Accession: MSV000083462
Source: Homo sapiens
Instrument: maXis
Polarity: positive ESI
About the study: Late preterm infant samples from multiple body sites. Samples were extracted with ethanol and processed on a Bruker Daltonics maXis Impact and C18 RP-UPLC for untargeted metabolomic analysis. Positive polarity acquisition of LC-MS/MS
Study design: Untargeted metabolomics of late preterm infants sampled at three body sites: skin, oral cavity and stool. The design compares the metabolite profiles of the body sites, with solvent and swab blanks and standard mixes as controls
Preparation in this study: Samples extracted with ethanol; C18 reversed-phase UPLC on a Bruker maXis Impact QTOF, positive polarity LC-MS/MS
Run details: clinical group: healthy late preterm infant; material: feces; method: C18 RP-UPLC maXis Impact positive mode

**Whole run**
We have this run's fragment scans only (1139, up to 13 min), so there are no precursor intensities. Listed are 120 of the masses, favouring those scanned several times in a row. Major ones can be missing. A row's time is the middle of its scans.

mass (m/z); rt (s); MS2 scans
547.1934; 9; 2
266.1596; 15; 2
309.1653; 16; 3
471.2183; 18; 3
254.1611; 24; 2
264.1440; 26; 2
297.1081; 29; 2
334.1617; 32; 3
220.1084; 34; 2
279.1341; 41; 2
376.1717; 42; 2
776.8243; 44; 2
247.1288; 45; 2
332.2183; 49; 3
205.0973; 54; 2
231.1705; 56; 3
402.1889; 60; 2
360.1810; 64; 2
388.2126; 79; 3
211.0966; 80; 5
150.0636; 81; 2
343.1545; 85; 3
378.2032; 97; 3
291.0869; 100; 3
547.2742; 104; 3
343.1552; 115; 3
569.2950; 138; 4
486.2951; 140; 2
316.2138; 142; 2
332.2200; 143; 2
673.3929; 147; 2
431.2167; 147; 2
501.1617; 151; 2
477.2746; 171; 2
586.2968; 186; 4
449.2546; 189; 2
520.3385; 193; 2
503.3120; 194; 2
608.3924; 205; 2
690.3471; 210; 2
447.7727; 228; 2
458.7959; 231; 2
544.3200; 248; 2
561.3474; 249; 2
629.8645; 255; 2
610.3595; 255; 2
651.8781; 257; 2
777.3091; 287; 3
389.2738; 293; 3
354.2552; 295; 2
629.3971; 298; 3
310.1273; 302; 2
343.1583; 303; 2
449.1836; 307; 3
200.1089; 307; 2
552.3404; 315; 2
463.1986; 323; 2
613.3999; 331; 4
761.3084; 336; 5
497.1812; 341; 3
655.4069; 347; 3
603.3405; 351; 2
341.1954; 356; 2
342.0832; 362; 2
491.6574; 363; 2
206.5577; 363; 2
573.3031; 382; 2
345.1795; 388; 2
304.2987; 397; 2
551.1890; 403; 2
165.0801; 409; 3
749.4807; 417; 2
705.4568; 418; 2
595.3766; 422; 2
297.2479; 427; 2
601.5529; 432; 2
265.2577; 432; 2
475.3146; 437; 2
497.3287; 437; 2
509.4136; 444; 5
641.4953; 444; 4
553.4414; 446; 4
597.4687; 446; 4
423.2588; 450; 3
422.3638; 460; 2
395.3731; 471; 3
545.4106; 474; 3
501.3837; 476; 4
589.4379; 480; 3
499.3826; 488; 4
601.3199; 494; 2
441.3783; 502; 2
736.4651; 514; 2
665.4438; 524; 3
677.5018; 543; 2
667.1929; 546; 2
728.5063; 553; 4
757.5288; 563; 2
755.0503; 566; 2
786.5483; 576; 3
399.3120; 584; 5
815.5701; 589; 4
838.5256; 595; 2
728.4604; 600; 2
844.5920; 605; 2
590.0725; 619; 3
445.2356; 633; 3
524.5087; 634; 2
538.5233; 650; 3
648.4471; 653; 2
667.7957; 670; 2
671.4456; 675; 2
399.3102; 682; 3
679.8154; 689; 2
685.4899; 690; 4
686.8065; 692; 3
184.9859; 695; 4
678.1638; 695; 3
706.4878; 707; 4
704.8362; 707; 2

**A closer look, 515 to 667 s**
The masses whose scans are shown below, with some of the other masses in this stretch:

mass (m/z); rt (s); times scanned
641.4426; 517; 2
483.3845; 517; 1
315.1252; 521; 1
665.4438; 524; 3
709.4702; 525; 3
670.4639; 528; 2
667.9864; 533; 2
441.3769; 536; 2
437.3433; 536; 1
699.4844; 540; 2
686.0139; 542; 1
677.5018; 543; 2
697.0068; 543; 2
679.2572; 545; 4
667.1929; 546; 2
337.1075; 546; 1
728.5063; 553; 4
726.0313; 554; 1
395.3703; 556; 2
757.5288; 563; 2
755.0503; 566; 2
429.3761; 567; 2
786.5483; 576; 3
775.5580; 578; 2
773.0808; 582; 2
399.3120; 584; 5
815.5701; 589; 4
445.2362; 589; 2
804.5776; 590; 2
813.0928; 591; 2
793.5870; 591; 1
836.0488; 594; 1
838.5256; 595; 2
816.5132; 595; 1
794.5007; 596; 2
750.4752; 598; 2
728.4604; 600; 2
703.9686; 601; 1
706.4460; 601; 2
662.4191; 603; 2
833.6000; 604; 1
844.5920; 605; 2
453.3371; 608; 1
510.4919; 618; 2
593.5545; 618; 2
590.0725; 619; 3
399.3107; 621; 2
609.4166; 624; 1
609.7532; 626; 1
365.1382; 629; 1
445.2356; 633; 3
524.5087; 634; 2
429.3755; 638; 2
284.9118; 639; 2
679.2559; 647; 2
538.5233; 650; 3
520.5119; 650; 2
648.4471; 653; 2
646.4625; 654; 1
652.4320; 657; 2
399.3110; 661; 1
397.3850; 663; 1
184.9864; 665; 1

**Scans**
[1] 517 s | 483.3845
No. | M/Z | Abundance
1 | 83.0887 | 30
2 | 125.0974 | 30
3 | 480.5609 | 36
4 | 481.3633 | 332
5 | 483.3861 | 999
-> Tentative composition C30H52NaO3+. This scan alone may not settle the call.

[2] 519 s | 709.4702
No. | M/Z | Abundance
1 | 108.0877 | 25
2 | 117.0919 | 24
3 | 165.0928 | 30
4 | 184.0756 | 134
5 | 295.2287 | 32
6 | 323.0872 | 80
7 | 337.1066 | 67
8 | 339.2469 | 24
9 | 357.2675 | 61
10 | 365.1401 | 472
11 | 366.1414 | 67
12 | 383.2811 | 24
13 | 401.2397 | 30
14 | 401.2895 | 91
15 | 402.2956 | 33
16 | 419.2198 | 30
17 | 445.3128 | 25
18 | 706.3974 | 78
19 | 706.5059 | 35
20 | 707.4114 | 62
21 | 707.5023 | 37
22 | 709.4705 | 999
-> Tentative formulas, best first: C43H65O8+, score 0.11.

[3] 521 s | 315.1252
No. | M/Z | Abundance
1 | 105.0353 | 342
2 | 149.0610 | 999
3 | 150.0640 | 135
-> [M+H]+ of C18H18O5; probably Diethylene glycol dibenzoate, O=C(OCCOCCOC(=O)c1ccccc1)c1ccccc1 or a near isomer.
Annotated peaks:
  105.0353: C7H5O+
  149.0610: C9H9O2+ (loss of C9H10O3)
Candidates for C18H18O5 [M+H]+, with the chance of each:
  0.45 Diethylene glycol dibenzoate, O=C(OCCOCCOC(=O)c1ccccc1)c1ccccc1
  0.55 none of these

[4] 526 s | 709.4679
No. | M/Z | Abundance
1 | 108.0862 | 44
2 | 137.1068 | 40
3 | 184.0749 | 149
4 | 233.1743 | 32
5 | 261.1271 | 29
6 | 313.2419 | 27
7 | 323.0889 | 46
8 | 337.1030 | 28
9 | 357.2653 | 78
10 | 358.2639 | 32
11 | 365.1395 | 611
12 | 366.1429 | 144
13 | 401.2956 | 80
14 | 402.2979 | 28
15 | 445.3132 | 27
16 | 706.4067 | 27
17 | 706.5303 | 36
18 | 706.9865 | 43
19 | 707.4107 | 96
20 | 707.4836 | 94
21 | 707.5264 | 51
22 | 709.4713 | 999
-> Tentative formulas, best first: C43H65O8+, score 0.10.

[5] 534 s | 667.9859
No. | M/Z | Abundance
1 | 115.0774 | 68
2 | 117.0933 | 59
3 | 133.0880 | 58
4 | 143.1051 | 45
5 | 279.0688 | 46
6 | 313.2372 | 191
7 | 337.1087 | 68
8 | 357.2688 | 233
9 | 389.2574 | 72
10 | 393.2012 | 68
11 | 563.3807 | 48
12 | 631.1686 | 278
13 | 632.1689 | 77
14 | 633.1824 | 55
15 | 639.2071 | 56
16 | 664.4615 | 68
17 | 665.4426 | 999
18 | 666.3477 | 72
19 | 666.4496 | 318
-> Fragments with one fitting formula: 117.0933 C6H13O2+, 115.0774 C6H11O2+.

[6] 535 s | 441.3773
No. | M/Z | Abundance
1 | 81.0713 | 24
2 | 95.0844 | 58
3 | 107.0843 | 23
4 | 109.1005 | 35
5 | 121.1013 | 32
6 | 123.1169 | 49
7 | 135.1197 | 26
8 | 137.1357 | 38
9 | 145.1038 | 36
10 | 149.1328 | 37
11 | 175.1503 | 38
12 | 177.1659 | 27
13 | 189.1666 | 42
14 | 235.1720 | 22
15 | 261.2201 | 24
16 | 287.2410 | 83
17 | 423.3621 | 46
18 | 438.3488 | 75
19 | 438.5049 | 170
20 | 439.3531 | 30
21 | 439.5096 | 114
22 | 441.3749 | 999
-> Ion formula C30H49O2+; adduct and structure open. This scan alone may not settle the call.
Annotated peaks:
  81.0713: C6H9+
  95.0844: C7H11+
  107.0843: C8H11+
  109.1005: C8H13+
  121.1013: C9H13+
  123.1169: C9H15+
  149.1328: C11H17+
  175.1503: C13H19+
  177.1659: C13H21+
  189.1666: C14H21+
  235.1720: C15H23O2+
  261.2201: C18H29O+ (loss of C12H20O)
  287.2410: C20H31O+ (loss of C10H18O)
  423.3621: C30H47O+ (loss of H2O)
  441.3749: C30H49O2+ (precursor)
Candidates for C30H48O2 [M+H]+, with the chance of each:
  0.12 11-oxo-alpha-amyrin, CC1CCC2(C)CCC3(C)C(=CC(=O)C4C5(C)CCC(O)C(C)(C)C5CCC43C)C2C1C
  0.88 none of these

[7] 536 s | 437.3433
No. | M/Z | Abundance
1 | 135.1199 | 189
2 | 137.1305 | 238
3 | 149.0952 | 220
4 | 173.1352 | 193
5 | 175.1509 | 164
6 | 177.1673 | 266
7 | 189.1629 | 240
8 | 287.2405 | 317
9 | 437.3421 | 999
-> Tentative composition C30H45O2+.
Annotated peaks:
  149.0952: C10H13O+
  173.1352: C13H17+
  175.1509: C13H19+
  189.1629: C14H21+
  287.2405: C20H31O+ (loss of C10H14O)
  437.3421: C30H45O2+ (precursor)
Candidates for C30H46O3 [M+H-H2O]+, with the chance of each:
  0.12 Ananosic acid A, CC(=CCCC(C)C1=C2C(C)CC3C(=CCC4C(C)(C)C(O)CCC34C)C2(C)CC1)C(=O)O
  0.88 none of these

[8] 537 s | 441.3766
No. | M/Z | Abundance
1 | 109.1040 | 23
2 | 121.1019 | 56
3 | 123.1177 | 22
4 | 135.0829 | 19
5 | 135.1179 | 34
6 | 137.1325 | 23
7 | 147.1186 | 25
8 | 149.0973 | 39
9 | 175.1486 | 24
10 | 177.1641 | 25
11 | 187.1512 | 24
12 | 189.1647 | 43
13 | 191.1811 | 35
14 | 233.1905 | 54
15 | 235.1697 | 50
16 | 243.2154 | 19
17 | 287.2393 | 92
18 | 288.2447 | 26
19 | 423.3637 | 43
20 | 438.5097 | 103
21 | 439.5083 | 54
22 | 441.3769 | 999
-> Ion formula C30H49O2+; adduct and structure open. This scan alone may not settle the call.
Annotated peaks:
  121.1019: C9H13+
  123.1177: C9H15+
  135.0829: C9H11O+
  135.1179: C10H15+
  137.1325: C10H17+
  147.1186: C11H15+
  149.0973: C10H13O+
  175.1486: C13H19+
  177.1641: C13H21+
  189.1647: C14H21+
  191.1811: C14H23+
  233.1905: C16H25O+
  235.1697: C15H23O2+
  287.2393: C20H31O+ (loss of C10H18O)
  423.3637: C30H47O+ (loss of H2O)
  441.3769: C30H49O2+ (precursor)

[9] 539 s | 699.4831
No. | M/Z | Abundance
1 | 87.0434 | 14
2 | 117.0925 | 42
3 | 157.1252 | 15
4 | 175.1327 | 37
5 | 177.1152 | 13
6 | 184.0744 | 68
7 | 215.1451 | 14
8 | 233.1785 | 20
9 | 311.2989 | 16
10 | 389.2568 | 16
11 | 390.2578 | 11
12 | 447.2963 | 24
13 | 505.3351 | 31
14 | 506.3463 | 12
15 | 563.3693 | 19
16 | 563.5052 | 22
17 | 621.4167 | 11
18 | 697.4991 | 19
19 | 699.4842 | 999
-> A weak lead: PC 30:4, C38H68NO8P, [M+H]+. What was isolated is the M+1 isotope of that ion.

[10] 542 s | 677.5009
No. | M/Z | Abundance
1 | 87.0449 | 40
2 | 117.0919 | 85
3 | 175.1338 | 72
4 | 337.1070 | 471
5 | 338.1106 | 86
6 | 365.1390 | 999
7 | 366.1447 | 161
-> Tentative composition C37H70N2NaO7+. This scan alone may not settle the call.

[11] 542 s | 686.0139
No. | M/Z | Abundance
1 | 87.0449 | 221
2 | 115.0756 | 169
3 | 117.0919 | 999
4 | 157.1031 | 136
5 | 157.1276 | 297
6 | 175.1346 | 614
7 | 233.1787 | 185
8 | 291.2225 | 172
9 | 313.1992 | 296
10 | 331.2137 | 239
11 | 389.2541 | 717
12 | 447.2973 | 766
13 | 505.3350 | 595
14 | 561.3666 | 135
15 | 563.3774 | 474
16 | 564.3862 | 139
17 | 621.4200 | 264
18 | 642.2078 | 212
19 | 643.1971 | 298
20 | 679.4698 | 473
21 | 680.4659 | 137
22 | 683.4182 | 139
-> Fragments with one fitting formula: 87.0449 C4H7O2+.

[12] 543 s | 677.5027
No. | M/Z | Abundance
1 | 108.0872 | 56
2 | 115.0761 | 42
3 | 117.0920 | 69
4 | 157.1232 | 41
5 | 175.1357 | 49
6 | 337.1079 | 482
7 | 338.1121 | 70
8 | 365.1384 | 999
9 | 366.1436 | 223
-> Tentative composition C37H70N2NaO7+. This scan alone may not settle the call.

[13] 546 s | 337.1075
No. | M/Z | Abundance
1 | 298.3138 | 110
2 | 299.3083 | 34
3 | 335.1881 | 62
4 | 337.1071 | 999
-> Tentative composition C18H18NaO5+. This scan alone may not settle the call.

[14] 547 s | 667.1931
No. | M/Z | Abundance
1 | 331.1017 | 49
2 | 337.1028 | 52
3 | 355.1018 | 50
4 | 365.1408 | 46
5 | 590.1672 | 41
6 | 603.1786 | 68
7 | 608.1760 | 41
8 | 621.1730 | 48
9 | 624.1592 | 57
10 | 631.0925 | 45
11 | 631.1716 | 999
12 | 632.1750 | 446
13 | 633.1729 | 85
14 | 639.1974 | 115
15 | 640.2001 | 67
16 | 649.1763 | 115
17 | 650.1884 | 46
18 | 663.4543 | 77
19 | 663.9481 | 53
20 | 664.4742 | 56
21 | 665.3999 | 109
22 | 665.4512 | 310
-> Precursor loses CO to 639.1974, 2 H2O to 631.1716.

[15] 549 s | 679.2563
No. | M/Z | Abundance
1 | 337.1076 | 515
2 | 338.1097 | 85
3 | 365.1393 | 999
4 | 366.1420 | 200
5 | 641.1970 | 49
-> Tentative formulas, best first: C40H39O10+, score 0.23.

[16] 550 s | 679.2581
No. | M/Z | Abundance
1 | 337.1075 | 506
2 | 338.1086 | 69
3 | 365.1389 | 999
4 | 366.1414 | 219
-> Tentative formulas, best first: C33H43O15+, score 0.29.

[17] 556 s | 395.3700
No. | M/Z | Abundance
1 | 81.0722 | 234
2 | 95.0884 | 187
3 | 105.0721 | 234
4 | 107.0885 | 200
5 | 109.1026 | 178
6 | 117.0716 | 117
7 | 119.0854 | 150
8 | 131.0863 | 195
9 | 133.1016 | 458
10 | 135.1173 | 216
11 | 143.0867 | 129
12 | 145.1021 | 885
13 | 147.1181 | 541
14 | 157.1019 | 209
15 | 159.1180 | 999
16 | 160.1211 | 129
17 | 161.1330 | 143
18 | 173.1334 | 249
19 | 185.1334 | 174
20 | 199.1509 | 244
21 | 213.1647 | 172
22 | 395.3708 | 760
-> Ion C29H47+, likely [M+H-2H2O]+ of C29H50O2; structure open. Class: Steroids and steroid derivatives.
Annotated peaks:
  105.0721: C8H9+
  109.1026: C8H13+
  117.0716: C9H9+
  119.0854: C9H11+
  131.0863: C10H11+
  133.1016: C10H13+
  135.1173: C10H15+
  143.0867: C11H11+
  145.1021: C11H13+
  147.1181: C11H15+
  157.1019: C12H13+
  159.1180: C12H15+
  161.1330: C12H17+
  173.1334: C13H17+
  185.1334: C14H17+
  199.1509: C15H19+ (loss of C14H28)
  213.1647: C16H21+ (loss of C13H26)
  395.3708: C29H47+ (precursor)

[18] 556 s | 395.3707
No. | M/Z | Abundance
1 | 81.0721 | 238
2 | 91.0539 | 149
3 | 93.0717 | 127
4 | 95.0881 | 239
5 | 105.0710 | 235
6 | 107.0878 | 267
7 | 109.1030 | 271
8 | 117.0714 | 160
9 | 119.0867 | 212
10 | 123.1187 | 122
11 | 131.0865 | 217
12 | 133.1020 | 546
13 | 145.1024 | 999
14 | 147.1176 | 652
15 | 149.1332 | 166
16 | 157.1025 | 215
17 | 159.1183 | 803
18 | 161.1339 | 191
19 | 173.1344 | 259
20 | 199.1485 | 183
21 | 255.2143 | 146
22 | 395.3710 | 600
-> Ion C29H47+, likely [M+H-2H2O]+ of C29H50O2; structure open. Class: Steroids and steroid derivatives.
Annotated peaks:
  81.0721: C6H9+
  91.0539: C7H7+
  93.0717: C7H9+
  105.0710: C8H9+
  107.0878: C8H11+
  109.1030: C8H13+
  117.0714: C9H9+
  119.0867: C9H11+
  123.1187: C9H15+
  131.0865: C10H11+
  133.1020: C10H13+
  145.1024: C11H13+
  147.1176: C11H15+
  149.1332: C11H17+
  157.1025: C12H13+
  159.1183: C12H15+
  161.1339: C12H17+
  173.1344: C13H17+
  199.1485: C15H19+ (loss of C14H28)
  255.2143: C19H27+ (loss of C10H20)
  395.3710: C29H47+ (precursor)

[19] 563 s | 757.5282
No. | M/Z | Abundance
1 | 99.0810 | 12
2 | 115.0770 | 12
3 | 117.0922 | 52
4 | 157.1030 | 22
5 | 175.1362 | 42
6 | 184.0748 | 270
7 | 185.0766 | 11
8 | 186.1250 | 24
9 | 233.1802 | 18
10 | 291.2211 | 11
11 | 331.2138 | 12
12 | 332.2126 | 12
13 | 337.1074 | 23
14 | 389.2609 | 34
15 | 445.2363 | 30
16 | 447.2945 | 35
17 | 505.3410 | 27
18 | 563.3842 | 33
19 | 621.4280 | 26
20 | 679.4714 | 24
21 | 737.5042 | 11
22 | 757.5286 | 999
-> Tentative composition C42H75N2NaO6P+. Another ion of the same compound would help confirm this.
Annotated peaks:
  99.0810: C6H11O+
  115.0770: C6H11O2+
  117.0922: C6H13O2+
  157.1030: C12H13+
  186.1250: C11H17NNa+
  447.2945: C20H45N2NaO5P+
  757.5286: C42H75N2NaO6P+ (precursor)

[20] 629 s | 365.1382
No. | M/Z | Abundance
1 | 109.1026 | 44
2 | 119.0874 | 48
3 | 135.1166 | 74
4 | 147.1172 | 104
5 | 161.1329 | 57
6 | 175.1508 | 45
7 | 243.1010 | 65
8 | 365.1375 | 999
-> Tentative composition C20H22NaO5+. This scan alone may not settle the call.
Annotated peaks:
  109.1026: C8H13+
  119.0874: C9H11+
  147.1172: C11H15+
  161.1329: C12H17+
  175.1508: C13H19+ (loss of C7H3NaO5)
  365.1375: C20H22NaO5+ (precursor)

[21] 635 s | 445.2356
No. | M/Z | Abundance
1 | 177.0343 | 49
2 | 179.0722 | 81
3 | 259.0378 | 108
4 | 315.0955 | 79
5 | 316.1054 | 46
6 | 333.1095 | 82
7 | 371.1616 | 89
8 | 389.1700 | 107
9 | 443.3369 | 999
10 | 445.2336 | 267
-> Tentative composition C20H39NaO7P+. Much of the strong signal is not assigned to this ion.

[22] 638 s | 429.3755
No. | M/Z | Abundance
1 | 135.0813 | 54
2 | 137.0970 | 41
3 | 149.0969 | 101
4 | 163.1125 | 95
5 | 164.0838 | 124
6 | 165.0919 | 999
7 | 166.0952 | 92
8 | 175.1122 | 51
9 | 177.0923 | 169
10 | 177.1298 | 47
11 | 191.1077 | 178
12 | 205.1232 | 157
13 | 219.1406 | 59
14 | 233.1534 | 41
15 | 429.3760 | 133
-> Ion formula C29H49O2+; adduct and structure open. Class: Prenol lipids. This scan alone may not settle the call.
Annotated peaks:
  135.0813: C9H11O+
  137.0970: C9H13O+
  149.0969: C10H13O+
  163.1125: C11H15O+
  165.0919: C10H13O2+
  175.1122: C12H15O+
  177.0923: C11H13O2+
  177.1298: C12H17O+
  191.1077: C12H15O2+
  205.1232: C13H17O2+
  219.1406: C14H19O2+
  233.1534: C15H21O2+ (loss of C14H28)
  429.3760: C29H49O2+ (precursor)

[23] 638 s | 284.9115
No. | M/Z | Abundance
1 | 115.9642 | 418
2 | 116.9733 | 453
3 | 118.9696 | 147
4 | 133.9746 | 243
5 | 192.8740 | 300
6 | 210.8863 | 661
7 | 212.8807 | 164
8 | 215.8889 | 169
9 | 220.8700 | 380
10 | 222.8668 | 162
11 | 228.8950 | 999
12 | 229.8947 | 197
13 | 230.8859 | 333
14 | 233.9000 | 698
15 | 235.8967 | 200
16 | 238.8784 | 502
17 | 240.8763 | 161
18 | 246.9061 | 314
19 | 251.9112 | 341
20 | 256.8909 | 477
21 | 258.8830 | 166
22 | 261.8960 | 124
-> Reads as inorganic or metal-containing ion.

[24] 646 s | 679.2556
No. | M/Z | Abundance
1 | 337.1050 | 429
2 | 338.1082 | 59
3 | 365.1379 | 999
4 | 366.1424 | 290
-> Tentative formulas, best first: C40H39O10+, score 0.16.

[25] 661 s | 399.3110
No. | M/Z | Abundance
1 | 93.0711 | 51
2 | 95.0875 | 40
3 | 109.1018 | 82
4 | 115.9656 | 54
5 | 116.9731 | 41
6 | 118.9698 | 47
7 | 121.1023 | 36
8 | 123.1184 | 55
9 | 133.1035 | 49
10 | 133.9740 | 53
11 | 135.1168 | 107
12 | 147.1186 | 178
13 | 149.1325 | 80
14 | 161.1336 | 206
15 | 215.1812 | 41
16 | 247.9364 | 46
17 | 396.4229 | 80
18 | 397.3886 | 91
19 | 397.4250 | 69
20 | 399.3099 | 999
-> Tentative formulas, best first: C23H43O5+, score 0.60. If right, neutral C23H42O5, [M+H]+. Under C23H43O5+: assigned product ions: 215.1812 C16H23+, 161.1336 C12H17+, 149.1325 C11H17+, 147.1186 C11H15+, 135.1168 C10H15+, 133.1035 C10H13+, 123.1184 C9H15+, 121.1023 C9H13+, 109.1018 C8H13+, 95.0875 C7H11+, 93.0711 C7H9+.

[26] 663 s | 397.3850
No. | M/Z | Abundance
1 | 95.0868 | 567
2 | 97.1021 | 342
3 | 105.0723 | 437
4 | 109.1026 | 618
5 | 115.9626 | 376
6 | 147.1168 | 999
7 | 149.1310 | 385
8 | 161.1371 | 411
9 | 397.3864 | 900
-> Tentative composition C29H49+.
Annotated peaks:
  95.0868: C7H11+
  97.1021: C7H13+
  109.1026: C8H13+
  147.1168: C11H15+
  397.3864: C29H49+ (precursor)

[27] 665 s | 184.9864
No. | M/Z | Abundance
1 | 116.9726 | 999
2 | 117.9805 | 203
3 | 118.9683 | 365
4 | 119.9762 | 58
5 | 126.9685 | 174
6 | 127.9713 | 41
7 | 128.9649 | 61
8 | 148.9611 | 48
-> Reads as inorganic or metal-containing ion.

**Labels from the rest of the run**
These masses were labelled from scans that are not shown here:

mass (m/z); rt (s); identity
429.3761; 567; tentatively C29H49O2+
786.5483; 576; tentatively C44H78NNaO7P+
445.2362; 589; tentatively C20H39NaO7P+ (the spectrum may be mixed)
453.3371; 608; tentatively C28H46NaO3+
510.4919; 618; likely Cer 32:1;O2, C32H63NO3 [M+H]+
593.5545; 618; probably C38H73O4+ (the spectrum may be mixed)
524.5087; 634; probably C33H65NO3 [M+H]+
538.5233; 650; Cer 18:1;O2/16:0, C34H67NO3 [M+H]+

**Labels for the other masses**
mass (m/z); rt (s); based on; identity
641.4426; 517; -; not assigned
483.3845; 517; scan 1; tentatively C30H52NaO3+
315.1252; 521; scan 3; likely Diethylene glycol dibenzoate or an isomer, C18H18O5 [M+H]+, usually a lab contaminant
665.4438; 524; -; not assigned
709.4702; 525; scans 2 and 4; not assigned
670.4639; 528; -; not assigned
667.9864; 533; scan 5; not assigned
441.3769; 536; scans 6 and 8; probably C30H49O2+
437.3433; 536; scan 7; tentatively C30H45O2+
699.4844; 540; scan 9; perhaps an isotope peak of C38H69NO8P+
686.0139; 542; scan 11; not assigned
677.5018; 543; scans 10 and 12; tentatively C37H70N2NaO7+
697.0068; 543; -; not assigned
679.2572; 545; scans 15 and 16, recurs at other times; not assigned (perhaps background, or a peak's tail)
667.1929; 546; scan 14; not assigned
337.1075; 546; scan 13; tentatively C18H18NaO5+
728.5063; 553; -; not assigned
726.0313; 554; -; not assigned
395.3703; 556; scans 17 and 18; probably C29H50O2 [M+H-2H2O]+
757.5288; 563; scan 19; tentatively C42H75N2NaO6P+
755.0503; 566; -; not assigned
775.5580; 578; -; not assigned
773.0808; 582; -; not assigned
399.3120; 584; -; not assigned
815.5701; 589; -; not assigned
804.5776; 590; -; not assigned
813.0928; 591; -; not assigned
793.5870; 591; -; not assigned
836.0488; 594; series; probably an ethoxylated polymer, one of a series 44.026 Da apart in neutral mass
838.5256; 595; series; probably an ethoxylated polymer, one of a series 44.026 Da apart in neutral mass
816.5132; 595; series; probably an ethoxylated polymer, one of a series 44.026 Da apart in neutral mass
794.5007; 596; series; probably an ethoxylated polymer, one of a series 44.026 Da apart in neutral mass
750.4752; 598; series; probably an ethoxylated polymer, one of a series 44.026 Da apart in neutral mass
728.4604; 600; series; probably an ethoxylated polymer, one of a series 44.026 Da apart in neutral mass
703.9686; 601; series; probably an ethoxylated polymer, one of a series 44.026 Da apart in neutral mass
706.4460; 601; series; probably an ethoxylated polymer, one of a series 44.026 Da apart in neutral mass
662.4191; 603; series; probably an ethoxylated polymer, one of a series 44.026 Da apart in neutral mass
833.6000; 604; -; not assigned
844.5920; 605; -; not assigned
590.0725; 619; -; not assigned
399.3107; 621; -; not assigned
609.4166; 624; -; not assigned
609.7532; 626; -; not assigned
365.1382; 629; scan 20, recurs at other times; tentatively C20H22NaO5+ (perhaps background, or a peak's tail)
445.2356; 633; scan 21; tentatively C20H39NaO7P+ (the spectrum may be mixed)
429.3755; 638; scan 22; probably C29H49O2+
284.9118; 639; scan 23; probably an inorganic or metal-containing ion
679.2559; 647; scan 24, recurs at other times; not assigned (perhaps background, or a peak's tail)
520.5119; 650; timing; probably [M+H-H2O]+ of the molecule that gives 538.5233 (Cer 18:1;O2/16:0)
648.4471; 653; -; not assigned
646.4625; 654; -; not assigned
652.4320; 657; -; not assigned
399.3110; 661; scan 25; not assigned
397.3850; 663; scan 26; tentatively C29H49+
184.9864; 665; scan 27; probably an inorganic or metal-containing ion

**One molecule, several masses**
- At 650 s, 2 masses probably come from one molecule, Cer 18:1;O2/16:0 (C34H67NO3): 538.5233 [M+H]+ and 520.5119 [M+H-H2O]+.